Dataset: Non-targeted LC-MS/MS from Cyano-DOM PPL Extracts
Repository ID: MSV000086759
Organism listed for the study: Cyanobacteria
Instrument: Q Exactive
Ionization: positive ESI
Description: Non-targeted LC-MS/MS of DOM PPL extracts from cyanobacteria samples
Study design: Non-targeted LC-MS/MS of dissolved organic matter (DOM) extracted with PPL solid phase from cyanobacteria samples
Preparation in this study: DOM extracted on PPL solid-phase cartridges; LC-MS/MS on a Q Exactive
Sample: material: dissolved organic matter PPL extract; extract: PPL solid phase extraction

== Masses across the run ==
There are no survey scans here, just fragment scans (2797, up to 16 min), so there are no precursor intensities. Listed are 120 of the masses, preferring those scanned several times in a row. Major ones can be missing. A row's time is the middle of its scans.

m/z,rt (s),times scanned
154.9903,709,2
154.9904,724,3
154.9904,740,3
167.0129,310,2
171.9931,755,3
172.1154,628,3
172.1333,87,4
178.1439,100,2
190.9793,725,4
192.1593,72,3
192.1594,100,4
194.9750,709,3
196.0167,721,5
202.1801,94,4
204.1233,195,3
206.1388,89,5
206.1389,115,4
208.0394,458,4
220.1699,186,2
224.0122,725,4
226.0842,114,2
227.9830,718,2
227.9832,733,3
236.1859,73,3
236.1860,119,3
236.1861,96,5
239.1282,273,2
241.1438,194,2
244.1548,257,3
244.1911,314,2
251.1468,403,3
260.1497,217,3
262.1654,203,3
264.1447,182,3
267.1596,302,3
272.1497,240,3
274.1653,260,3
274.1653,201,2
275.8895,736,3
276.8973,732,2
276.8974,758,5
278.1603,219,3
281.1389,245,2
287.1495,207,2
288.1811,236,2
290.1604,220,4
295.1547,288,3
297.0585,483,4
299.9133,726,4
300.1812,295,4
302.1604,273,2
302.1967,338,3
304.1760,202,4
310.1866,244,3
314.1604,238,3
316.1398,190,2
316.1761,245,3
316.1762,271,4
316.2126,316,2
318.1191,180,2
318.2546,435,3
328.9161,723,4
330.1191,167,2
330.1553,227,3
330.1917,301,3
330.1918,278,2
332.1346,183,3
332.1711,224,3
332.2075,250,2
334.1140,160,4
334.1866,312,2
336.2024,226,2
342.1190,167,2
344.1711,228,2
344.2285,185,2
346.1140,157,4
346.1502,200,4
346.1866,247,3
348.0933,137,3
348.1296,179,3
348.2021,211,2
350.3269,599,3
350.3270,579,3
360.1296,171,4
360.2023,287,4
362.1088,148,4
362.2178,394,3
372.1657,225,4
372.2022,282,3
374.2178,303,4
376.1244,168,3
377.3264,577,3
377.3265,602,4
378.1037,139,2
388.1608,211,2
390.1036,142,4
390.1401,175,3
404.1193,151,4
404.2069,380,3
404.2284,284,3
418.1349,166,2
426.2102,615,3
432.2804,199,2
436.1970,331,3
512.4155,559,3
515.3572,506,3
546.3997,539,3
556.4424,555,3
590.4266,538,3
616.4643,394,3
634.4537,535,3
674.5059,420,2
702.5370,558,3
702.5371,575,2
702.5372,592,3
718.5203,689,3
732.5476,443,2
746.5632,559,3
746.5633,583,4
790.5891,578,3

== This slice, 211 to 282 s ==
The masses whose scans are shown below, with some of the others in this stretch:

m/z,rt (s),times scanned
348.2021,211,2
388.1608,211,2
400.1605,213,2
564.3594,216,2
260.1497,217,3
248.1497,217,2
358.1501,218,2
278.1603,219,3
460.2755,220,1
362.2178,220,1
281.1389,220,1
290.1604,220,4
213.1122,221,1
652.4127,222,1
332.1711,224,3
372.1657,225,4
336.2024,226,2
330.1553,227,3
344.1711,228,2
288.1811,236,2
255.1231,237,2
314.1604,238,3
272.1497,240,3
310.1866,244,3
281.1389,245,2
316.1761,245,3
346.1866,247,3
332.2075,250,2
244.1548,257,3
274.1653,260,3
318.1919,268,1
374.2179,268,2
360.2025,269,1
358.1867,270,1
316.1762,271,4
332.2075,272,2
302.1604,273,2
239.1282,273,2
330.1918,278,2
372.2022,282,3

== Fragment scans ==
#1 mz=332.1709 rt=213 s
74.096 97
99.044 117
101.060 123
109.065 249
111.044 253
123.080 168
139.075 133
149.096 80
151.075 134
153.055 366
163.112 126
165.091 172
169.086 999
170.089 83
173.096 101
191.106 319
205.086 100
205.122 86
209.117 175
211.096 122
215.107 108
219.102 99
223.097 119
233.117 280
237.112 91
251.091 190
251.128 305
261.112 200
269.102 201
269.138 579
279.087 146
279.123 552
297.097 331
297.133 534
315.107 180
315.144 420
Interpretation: Composition C15H26NO7+; not identified further. Confidence 1.00.
Peak assignments:
- 315.144 C15H23O7+ (NH3 lost)
- 297.133 C15H21O6+ (H2O + NH3 lost)
- 279.123 C15H19O5+ (2 H2O + NH3 lost)
- 269.138 C14H21O5+ (CH5NO2 lost)
- 269.102 C13H17O6+
- 261.112 C15H17O4+
- 251.128 C14H19O4+
- 251.091 C13H15O5+
- 237.112 C13H17O4+
- 233.117 C14H17O3+
- 223.097 C12H15O4+
- 219.102 C13H15O3+
- 215.107 C14H15O2+
- 211.096 C11H15O4+
- 209.117 C12H17O3+
- 205.122 C13H17O2+
- 205.086 C12H13O3+
- 191.106 C12H15O2+
- 173.096 C12H13O+
- 169.086 C9H13O3+
- 165.091 C10H13O2+
- 163.112 C11H15O+
- 153.055 C8H9O3+
- 151.075 C9H11O2+
- 149.096 C10H13O+
- 139.075 C8H11O2+
- 123.080 C8H11O+
- 111.044 C6H7O2+
- 109.065 C7H9O+
- 101.060 C5H9O2+
- 99.044 C5H7O2+

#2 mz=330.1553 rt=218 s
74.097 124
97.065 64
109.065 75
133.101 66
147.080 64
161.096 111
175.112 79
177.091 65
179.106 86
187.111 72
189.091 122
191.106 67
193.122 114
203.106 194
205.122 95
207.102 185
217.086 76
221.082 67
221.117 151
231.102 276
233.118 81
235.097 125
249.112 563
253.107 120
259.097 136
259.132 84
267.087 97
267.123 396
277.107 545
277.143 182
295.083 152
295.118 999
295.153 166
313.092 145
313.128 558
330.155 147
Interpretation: Ion C15H24NO7+, likely [M+NH4]+ of C15H20O7; structure open. Confidence 0.98.
Peak assignments:
- 330.155 C15H24NO7+ precursor
- 313.128 C15H21O7+ (NH3 lost)
- 295.118 C15H19O6+ (H2O + NH3 lost)
- 277.107 C15H17O5+ (2 H2O + NH3 lost)
- 267.123 C14H19O5+ (CH5NO2 lost)
- 267.087 C13H15O6+
- 259.097 C15H15O4+
- 253.107 C13H17O5+ (C2H7NO2 lost)
- 249.112 C14H17O4+
- 235.097 C13H15O4+
- 233.118 C14H17O3+
- 231.102 C14H15O3+
- 221.117 C13H17O3+
- 217.086 C13H13O3+
- 207.102 C12H15O3+
- 205.122 C13H17O2+
- 203.106 C13H15O2+
- 193.122 C12H17O2+
- 191.106 C12H15O2+
- 189.091 C12H13O2+
- 187.111 C13H15O+
- 179.106 C11H15O2+
- 177.091 C11H13O2+
- 175.112 C12H15O+
- 161.096 C11H13O+
- 147.080 C10H11O+
- 133.101 C10H13+
- 109.065 C7H9O+
- 97.065 C6H9O+

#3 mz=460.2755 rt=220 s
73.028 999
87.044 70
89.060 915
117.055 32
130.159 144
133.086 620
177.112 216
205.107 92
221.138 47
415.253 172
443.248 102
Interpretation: Ion C19H42NO11+, likely [M+NH4]+ of C19H38O11; structure open. Confidence 0.95. Likely class: Carboxylic acids and derivatives.
Candidates for C19H38O11 [M+NH4]+, with the chance of each:
- O=COCCOCCOCCOCCOCCOCCOCCOCCOCCO (in silico): 21%
- none of these: 79%
Peak assignments:
- 443.248 C19H39O11+ (NH3 lost)
- 415.253 C18H39O10+ (CH3NO lost)
- 221.138 C10H21O5+
- 205.107 C9H17O5+
- 177.112 C8H17O4+
- 133.086 C6H13O3+
- 89.060 C4H9O2+
- 87.044 C4H7O2+
- 73.028 C3H5O2+

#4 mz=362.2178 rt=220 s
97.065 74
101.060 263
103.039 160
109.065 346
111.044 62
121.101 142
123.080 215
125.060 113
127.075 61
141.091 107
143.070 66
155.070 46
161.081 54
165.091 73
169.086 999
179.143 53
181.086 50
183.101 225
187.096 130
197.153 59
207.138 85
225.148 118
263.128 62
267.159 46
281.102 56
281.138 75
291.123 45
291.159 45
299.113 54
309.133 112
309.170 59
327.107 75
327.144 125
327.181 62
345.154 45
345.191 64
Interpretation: Ion C17H32NO7+, likely [M+NH4]+ of C17H28O7; structure open. Confidence 0.98.
Peak assignments:
- 345.191 C17H29O7+ (NH3 lost)
- 327.181 C17H27O6+ (H2O + NH3 lost)
- 309.170 C17H25O5+ (2 H2O + NH3 lost)
- 291.159 C17H23O4+
- 281.138 C15H21O5+
- 267.159 C15H23O4+
- 263.128 C15H19O4+
- 225.148 C13H21O3+
- 197.153 C12H21O2+
- 187.096 C9H15O4+
- 183.101 C10H15O3+
- 181.086 C10H13O3+
- 179.143 C12H19O+
- 169.086 C9H13O3+
- 165.091 C10H13O2+
- 161.081 C7H13O4+
- 155.070 C8H11O3+
- 143.070 C7H11O3+
- 141.091 C8H13O2+
- 127.075 C7H11O2+
- 125.060 C7H9O2+
- 123.080 C8H11O+
- 121.101 C9H13+
- 111.044 C6H7O2+
- 109.065 C7H9O+
- 103.039 C4H7O3+
- 101.060 C5H9O2+
- 97.065 C6H9O+

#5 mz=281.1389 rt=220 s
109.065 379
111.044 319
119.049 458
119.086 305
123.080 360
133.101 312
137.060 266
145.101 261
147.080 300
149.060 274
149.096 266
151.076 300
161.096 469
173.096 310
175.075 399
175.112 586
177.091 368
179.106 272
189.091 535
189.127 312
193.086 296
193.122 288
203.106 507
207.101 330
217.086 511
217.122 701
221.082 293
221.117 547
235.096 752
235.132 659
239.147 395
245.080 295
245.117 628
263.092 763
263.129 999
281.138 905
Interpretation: Composition C15H21O5+; not identified further. Confidence 1.00.
Peak assignments:
- 281.138 C15H21O5+ precursor
- 263.129 C15H19O4+ (H2O lost)
- 245.117 C15H17O3+ (2 H2O lost)
- 235.132 C14H19O3+ (CH2O2 lost)
- 235.096 C13H15O4+ (C2H6O lost)
- 221.117 C13H17O3+ (C2H4O2 lost)
- 221.082 C12H13O4+ (C3H8O lost)
- 217.122 C14H17O2+ (CH2O2 + H2O lost)
- 217.086 C13H13O3+
- 207.101 C12H15O3+ (C3H6O2 lost)
- 203.106 C13H15O2+ (C2H6O3 lost)
- 193.122 C12H17O2+ (C3H4O3 lost)
- 193.086 C11H13O3+ (C4H8O2 lost)
- 189.127 C13H17O+ (C2H4O4 lost)
- 189.091 C12H13O2+ (C3H8O3 lost)
- 179.106 C11H15O2+
- 177.091 C11H13O2+
- 175.112 C12H15O+
- 175.075 C11H11O2+
- 173.096 C12H13O+
- 161.096 C11H13O+
- 151.076 C9H11O2+
- 149.096 C10H13O+
- 149.060 C9H9O2+
- 147.080 C10H11O+
- 145.101 C11H13+
- 137.060 C8H9O2+
- 133.101 C10H13+
- 123.080 C8H11O+
- 119.086 C9H11+
- 119.049 C8H7O+
- 111.044 C6H7O2+
- 109.065 C7H9O+

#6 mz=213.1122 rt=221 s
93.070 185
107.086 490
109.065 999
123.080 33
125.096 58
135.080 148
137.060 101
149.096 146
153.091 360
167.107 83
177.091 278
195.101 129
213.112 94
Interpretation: Composition C11H17O4+; not identified further. Confidence 1.00.
Peak assignments:
- 213.112 C11H17O4+ precursor
- 195.101 C11H15O3+ (H2O lost)
- 177.091 C11H13O2+ (2 H2O lost)
- 167.107 C10H15O2+ (CH2O2 lost)
- 153.091 C9H13O2+ (C2H4O2 lost)
- 149.096 C10H13O+ (CH2O2 + H2O lost)
- 137.060 C8H9O2+ (C3H8O2 lost)
- 135.080 C9H11O+ (C2H6O3 lost)
- 125.096 C8H13O+ (C3H4O3 lost)
- 109.065 C7H9O+
- 107.086 C8H11+
- 93.070 C7H9+

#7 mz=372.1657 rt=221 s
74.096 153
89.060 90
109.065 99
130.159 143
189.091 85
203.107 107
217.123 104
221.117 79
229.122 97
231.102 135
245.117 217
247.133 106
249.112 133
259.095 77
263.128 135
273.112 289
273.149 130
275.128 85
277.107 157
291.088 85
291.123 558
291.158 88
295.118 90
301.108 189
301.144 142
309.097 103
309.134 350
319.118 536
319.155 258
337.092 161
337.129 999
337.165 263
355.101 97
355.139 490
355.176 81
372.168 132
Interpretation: Ion C17H26NO8+, likely [M+NH4]+ of C17H22O8; structure open. Confidence 0.96.
Peak assignments:
- 372.168 C17H26NO8+ precursor
- 355.139 C17H23O8+ (NH3 lost)
- 337.129 C17H21O7+ (H2O + NH3 lost)
- 319.118 C17H19O6+ (2 H2O + NH3 lost)
- 309.134 C16H21O6+ (CH5NO2 lost)
- 309.097 C15H17O7+
- 301.108 C17H17O5+
- 295.118 C15H19O6+ (C2H7NO2 lost)
- 291.123 C16H19O5+
- 291.088 C15H15O6+
- 277.107 C15H17O5+
- 275.128 C16H19O4+
- 273.112 C16H17O4+
- 263.128 C15H19O4+
- 249.112 C14H17O4+
- 247.133 C15H19O3+
- 245.117 C15H17O3+
- 231.102 C14H15O3+
- 229.122 C15H17O2+
- 221.117 C13H17O3+
- 217.123 C14H17O2+
- 203.107 C13H15O2+
- 189.091 C12H13O2+
- 109.065 C7H9O+
- 89.060 C4H9O2+

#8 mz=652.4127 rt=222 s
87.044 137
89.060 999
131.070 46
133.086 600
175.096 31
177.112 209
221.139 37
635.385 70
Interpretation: Formula C28H58O15, ion [M+NH4]+. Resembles HO-PEG14-OH (OCCOCCOCCOCCOCCOCCOCCOCCOCCOCCOCCOCCOCCOCCO) but not peak for peak; possibly an isomer.
Peak assignments:
- 635.385 C28H59O15+ (NH3 lost)
- 221.139 C10H21O5+
- 177.112 C8H17O4+
- 175.096 C8H15O4+
- 133.086 C6H13O3+
- 131.070 C6H11O3+
- 89.060 C4H9O2+
- 87.044 C4H7O2+

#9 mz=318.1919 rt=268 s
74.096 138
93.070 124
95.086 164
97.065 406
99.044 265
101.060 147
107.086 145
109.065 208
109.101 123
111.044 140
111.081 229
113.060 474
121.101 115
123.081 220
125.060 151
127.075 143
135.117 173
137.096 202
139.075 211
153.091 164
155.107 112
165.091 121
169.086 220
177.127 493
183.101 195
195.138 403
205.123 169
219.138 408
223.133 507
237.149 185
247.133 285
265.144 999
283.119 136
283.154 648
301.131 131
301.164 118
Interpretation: Composition C15H28NO6+; not identified further. Confidence 0.98.
Peak assignments:
- 301.164 C15H25O6+ (NH3 lost)
- 283.154 C15H23O5+ (H2O + NH3 lost)
- 265.144 C15H21O4+ (2 H2O + NH3 lost)
- 247.133 C15H19O3+
- 237.149 C14H21O3+
- 223.133 C13H19O3+
- 219.138 C14H19O2+
- 205.123 C13H17O2+
- 195.138 C12H19O2+
- 183.101 C10H15O3+
- 177.127 C12H17O+
- 169.086 C9H13O3+
- 165.091 C10H13O2+
- 155.107 C9H15O2+
- 153.091 C9H13O2+
- 139.075 C8H11O2+
- 137.096 C9H13O+
- 135.117 C10H15+
- 127.075 C7H11O2+
- 125.060 C7H9O2+
- 123.081 C8H11O+
- 121.101 C9H13+
- 113.060 C6H9O2+
- 111.081 C7H11O+
- 111.044 C6H7O2+
- 109.101 C8H13+
- 109.065 C7H9O+
- 107.086 C8H11+
- 101.060 C5H9O2+
- 99.044 C5H7O2+
- 97.065 C6H9O+
- 95.086 C7H11+
- 93.070 C7H9+

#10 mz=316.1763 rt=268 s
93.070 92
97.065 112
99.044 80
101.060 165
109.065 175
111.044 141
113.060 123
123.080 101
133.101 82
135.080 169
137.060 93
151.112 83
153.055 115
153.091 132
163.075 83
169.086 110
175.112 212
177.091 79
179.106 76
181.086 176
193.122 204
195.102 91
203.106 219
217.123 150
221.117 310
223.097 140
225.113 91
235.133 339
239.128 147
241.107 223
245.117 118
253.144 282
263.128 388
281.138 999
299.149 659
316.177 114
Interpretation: Composition C15H26NO6+; not identified further. Confidence 1.00.
Peak assignments:
- 316.177 C15H26NO6+ precursor
- 299.149 C15H23O6+ (NH3 lost)
- 281.138 C15H21O5+ (H2O + NH3 lost)
- 263.128 C15H19O4+ (2 H2O + NH3 lost)
- 253.144 C14H21O4+ (CH5NO2 lost)
- 245.117 C15H17O3+
- 241.107 C12H17O5+ (C3H9NO lost)
- 239.128 C13H19O4+ (C2H7NO2 lost)
- 235.133 C14H19O3+
- 225.113 C12H17O4+ (C3H9NO2 lost)
- 223.097 C12H15O4+
- 221.117 C13H17O3+
- 217.123 C14H17O2+
- 203.106 C13H15O2+
- 195.102 C11H15O3+
- 193.122 C12H17O2+
- 181.086 C10H13O3+
- 179.106 C11H15O2+
- 175.112 C12H15O+
- 169.086 C9H13O3+
- 163.075 C10H11O2+
- 153.091 C9H13O2+
- 153.055 C8H9O3+
- 151.112 C10H15O+
- 137.060 C8H9O2+
- 135.080 C9H11O+
- 133.101 C10H13+
- 123.080 C8H11O+
- 113.060 C6H9O2+
- 111.044 C6H7O2+
- 109.065 C7H9O+
- 101.060 C5H9O2+
- 99.044 C5H7O2+
- 97.065 C6H9O+
- 93.070 C7H9+

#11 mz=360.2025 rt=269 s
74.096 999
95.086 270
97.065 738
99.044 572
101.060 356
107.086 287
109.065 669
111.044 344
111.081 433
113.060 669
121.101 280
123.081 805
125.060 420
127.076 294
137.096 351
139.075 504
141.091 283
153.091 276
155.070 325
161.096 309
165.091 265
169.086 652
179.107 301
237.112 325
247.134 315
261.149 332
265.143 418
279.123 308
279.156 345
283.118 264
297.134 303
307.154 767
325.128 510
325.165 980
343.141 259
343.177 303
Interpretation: Composition C17H30NO7+; not identified further. Confidence 0.97.
Peak assignments:
- 343.177 C17H27O7+ (NH3 lost)
- 325.165 C17H25O6+ (H2O + NH3 lost)
- 307.154 C17H23O5+ (2 H2O + NH3 lost)
- 297.134 C15H21O6+
- 283.118 C14H19O6+
- 279.123 C15H19O5+
- 265.143 C15H21O4+
- 261.149 C16H21O3+
- 247.134 C15H19O3+
- 179.107 C11H15O2+
- 169.086 C9H13O3+
- 165.091 C10H13O2+
- 161.096 C11H13O+
- 155.070 C8H11O3+
- 153.091 C9H13O2+
- 141.091 C8H13O2+
- 139.075 C8H11O2+
- 137.096 C9H13O+
- 127.076 C7H11O2+
- 125.060 C7H9O2+
- 123.081 C8H11O+
- 121.101 C9H13+
- 113.060 C6H9O2+
- 111.081 C7H11O+
- 111.044 C6H7O2+
- 109.065 C7H9O+
- 107.086 C8H11+
- 101.060 C5H9O2+
- 99.044 C5H7O2+
- 97.065 C6H9O+
- 95.086 C7H11+

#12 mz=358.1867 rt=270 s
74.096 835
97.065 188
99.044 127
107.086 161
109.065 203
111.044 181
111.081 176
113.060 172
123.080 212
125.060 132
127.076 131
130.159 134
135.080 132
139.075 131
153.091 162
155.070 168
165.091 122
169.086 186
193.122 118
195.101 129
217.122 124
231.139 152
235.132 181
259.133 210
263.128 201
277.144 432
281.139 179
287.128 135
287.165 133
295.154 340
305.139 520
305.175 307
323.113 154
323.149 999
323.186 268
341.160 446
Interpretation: Composition C17H28NO7+; not identified further. Confidence 1.00.
Peak assignments:
- 341.160 C17H25O7+ (NH3 lost)
- 323.149 C17H23O6+ (H2O + NH3 lost)
- 305.139 C17H21O5+ (2 H2O + NH3 lost)
- 295.154 C16H23O5+ (CH5NO2 lost)
- 287.128 C17H19O4+
- 281.139 C15H21O5+ (C2H7NO2 lost)
- 277.144 C16H21O4+
- 263.128 C15H19O4+
- 259.133 C16H19O3+
- 235.132 C14H19O3+
- 231.139 C15H19O2+
- 217.122 C14H17O2+
- 195.101 C11H15O3+
- 193.122 C12H17O2+
- 169.086 C9H13O3+
- 165.091 C10H13O2+
- 155.070 C8H11O3+
- 153.091 C9H13O2+
- 139.075 C8H11O2+
- 135.080 C9H11O+
- 127.076 C7H11O2+
- 125.060 C7H9O2+
- 123.080 C8H11O+
- 113.060 C6H9O2+
- 111.081 C7H11O+
- 111.044 C6H7O2+
- 109.065 C7H9O+
- 107.086 C8H11+
- 99.044 C5H7O2+
- 97.065 C6H9O+

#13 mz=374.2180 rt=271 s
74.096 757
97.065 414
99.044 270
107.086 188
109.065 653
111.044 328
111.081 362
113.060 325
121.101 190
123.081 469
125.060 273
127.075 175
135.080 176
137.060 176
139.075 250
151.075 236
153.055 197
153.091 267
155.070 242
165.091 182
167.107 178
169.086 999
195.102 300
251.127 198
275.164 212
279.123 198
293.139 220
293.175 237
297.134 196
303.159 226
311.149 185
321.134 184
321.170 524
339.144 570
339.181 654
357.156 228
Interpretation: Composition C18H32NO7+; not identified further. Confidence 0.99.
Peak assignments:
- 339.181 C18H27O6+ (H2O + NH3 lost)
- 321.170 C18H25O5+ (2 H2O + NH3 lost)
- 311.149 C16H23O6+
- 303.159 C18H23O4+
- 297.134 C15H21O6+
- 293.175 C17H25O4+
- 293.139 C16H21O5+
- 279.123 C15H19O5+
- 275.164 C17H23O3+
- 195.102 C11H15O3+
- 169.086 C9H13O3+
- 167.107 C10H15O2+
- 165.091 C10H13O2+
- 155.070 C8H11O3+
- 153.091 C9H13O2+
- 153.055 C8H9O3+
- 151.075 C9H11O2+
- 139.075 C8H11O2+
- 137.060 C8H9O2+
- 135.080 C9H11O+
- 127.075 C7H11O2+
- 125.060 C7H9O2+
- 123.081 C8H11O+
- 121.101 C9H13+
- 113.060 C6H9O2+
- 111.081 C7H11O+
- 111.044 C6H7O2+
- 109.065 C7H9O+
- 107.086 C8H11+
- 99.044 C5H7O2+
- 97.065 C6H9O+

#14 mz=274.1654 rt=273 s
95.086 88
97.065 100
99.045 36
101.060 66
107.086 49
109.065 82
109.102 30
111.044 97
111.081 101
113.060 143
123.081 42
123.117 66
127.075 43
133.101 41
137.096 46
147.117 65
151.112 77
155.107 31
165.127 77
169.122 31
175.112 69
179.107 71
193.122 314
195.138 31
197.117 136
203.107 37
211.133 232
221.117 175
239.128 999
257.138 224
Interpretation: Ion C13H24NO5+, likely [M+NH4]+ of C13H20O5; structure open. Confidence 0.96.
Candidates for C13H20O5 [M+NH4]+, with the chance of each:
- CC1CC(C)(C2OC(=O)C(C)C(O)C2C)OC1=O: 37%
- CC(=O)C1(C)CC2(O)CC(C)(C(C)=O)OC2(C)O1: 8%
- none of these: 55%
Peak assignments:
- 257.138 C13H21O5+ (NH3 lost)
- 239.128 C13H19O4+ (H2O + NH3 lost)
- 221.117 C13H17O3+ (2 H2O + NH3 lost)
- 211.133 C12H19O3+ (CH5NO2 lost)
- 197.117 C11H17O3+ (C2H7NO2 lost)
- 193.122 C12H17O2+
- 179.107 C11H15O2+
- 175.112 C12H15O+
- 165.127 C11H17O+
- 151.112 C10H15O+
- 147.117 C11H15+
- 137.096 C9H13O+
- 133.101 C10H13+
- 127.075 C7H11O2+
- 123.117 C9H15+
- 123.081 C8H11O+
- 113.060 C6H9O2+
- 111.081 C7H11O+
- 111.044 C6H7O2+
- 109.065 C7H9O+
- 107.086 C8H11+
- 101.060 C5H9O2+
- 97.065 C6H9O+
- 95.086 C7H11+

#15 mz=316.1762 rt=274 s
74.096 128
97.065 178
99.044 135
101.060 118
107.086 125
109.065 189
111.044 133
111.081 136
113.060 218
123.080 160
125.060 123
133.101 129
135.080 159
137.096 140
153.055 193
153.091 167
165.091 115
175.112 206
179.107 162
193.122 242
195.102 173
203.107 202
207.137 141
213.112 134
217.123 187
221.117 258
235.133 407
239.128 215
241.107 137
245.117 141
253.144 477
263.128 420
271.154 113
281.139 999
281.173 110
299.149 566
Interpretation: Composition C15H26NO6+; not identified further. Confidence 1.00.
Peak assignments:
- 299.149 C15H23O6+ (NH3 lost)
- 281.139 C15H21O5+ (H2O + NH3 lost)
- 271.154 C14H23O5+ (CH3NO lost)
- 263.128 C15H19O4+ (2 H2O + NH3 lost)
- 253.144 C14H21O4+ (CH5NO2 lost)
- 245.117 C15H17O3+
- 241.107 C12H17O5+ (C3H9NO lost)
- 239.128 C13H19O4+ (C2H7NO2 lost)
- 235.133 C14H19O3+
- 221.117 C13H17O3+
- 217.123 C14H17O2+
- 213.112 C11H17O4+
- 207.137 C13H19O2+
- 203.107 C13H15O2+
- 195.102 C11H15O3+
- 193.122 C12H17O2+
- 179.107 C11H15O2+
- 175.112 C12H15O+
- 165.091 C10H13O2+
- 153.091 C9H13O2+
- 153.055 C8H9O3+
- 137.096 C9H13O+
- 135.080 C9H11O+
- 133.101 C10H13+
- 125.060 C7H9O2+
- 123.080 C8H11O+
- 113.060 C6H9O2+
- 111.081 C7H11O+
- 111.044 C6H7O2+
- 109.065 C7H9O+
- 107.086 C8H11+
- 101.060 C5H9O2+
- 99.044 C5H7O2+
- 97.065 C6H9O+

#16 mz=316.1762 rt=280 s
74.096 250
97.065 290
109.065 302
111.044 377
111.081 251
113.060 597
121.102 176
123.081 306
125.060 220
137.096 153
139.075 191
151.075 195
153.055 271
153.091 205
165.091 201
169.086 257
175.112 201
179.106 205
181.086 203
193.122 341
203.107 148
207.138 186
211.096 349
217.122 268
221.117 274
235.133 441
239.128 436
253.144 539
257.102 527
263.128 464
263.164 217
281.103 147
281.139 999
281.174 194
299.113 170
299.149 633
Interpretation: Composition C15H26NO6+; not identified further. Confidence 1.00.
Peak assignments:
- 299.149 C15H23O6+ (NH3 lost)
- 281.139 C15H21O5+ (H2O + NH3 lost)
- 263.128 C15H19O4+ (2 H2O + NH3 lost)
- 257.102 C12H17O6+ (C3H9N lost)
- 253.144 C14H21O4+ (CH5NO2 lost)
- 239.128 C13H19O4+ (C2H7NO2 lost)
- 235.133 C14H19O3+
- 221.117 C13H17O3+
- 217.122 C14H17O2+
- 211.096 C11H15O4+
- 207.138 C13H19O2+
- 203.107 C13H15O2+
- 193.122 C12H17O2+
- 181.086 C10H13O3+
- 179.106 C11H15O2+
- 175.112 C12H15O+
- 169.086 C9H13O3+
- 165.091 C10H13O2+
- 153.091 C9H13O2+
- 153.055 C8H9O3+
- 151.075 C9H11O2+
- 139.075 C8H11O2+
- 137.096 C9H13O+
- 125.060 C7H9O2+
- 123.081 C8H11O+
- 121.102 C9H13+
- 113.060 C6H9O2+
- 111.081 C7H11O+
- 111.044 C6H7O2+
- 109.065 C7H9O+
- 97.065 C6H9O+

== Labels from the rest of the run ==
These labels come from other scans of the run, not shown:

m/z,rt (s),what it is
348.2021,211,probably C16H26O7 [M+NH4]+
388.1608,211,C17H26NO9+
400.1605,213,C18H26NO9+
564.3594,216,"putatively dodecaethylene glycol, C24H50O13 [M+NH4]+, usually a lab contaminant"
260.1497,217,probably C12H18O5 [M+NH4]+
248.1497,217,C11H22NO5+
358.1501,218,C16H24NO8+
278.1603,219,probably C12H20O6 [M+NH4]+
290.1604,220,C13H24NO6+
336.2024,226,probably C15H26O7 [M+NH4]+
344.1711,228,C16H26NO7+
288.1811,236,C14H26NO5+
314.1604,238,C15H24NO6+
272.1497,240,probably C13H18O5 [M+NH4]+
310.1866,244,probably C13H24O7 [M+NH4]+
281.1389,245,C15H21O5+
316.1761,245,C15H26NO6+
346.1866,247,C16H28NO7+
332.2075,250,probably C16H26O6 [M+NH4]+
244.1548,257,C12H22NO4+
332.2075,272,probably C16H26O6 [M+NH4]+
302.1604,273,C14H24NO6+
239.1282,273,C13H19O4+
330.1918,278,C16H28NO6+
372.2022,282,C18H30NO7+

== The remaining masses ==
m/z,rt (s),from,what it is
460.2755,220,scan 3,"probably C19H38O11 [M+NH4]+, in a PEG-type series, so probably a contaminant"
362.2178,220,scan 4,probably C17H28O7 [M+NH4]+
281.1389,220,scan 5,C15H21O5+
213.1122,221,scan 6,C11H17O4+
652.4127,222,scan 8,"tentatively HO-PEG14-OH or an isomer, C28H58O15 [M+NH4]+, usually a lab contaminant"
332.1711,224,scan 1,C15H26NO7+
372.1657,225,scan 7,probably C17H22O8 [M+NH4]+
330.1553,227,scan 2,probably C15H20O7 [M+NH4]+
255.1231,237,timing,probably [M+H]+ of the molecule that gives 272.1497 (C13H18O5)
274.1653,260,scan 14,probably C13H20O5 [M+NH4]+
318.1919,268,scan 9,C15H28NO6+
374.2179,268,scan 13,C18H32NO7+
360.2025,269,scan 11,C17H30NO7+
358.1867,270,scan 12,C17H28NO7+
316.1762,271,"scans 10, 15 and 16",C15H26NO6+

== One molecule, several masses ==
- At 240 s, 2 masses probably come from one molecule, C13H18O5: 272.1497 [M+NH4]+ and 255.1231 [M+H]+.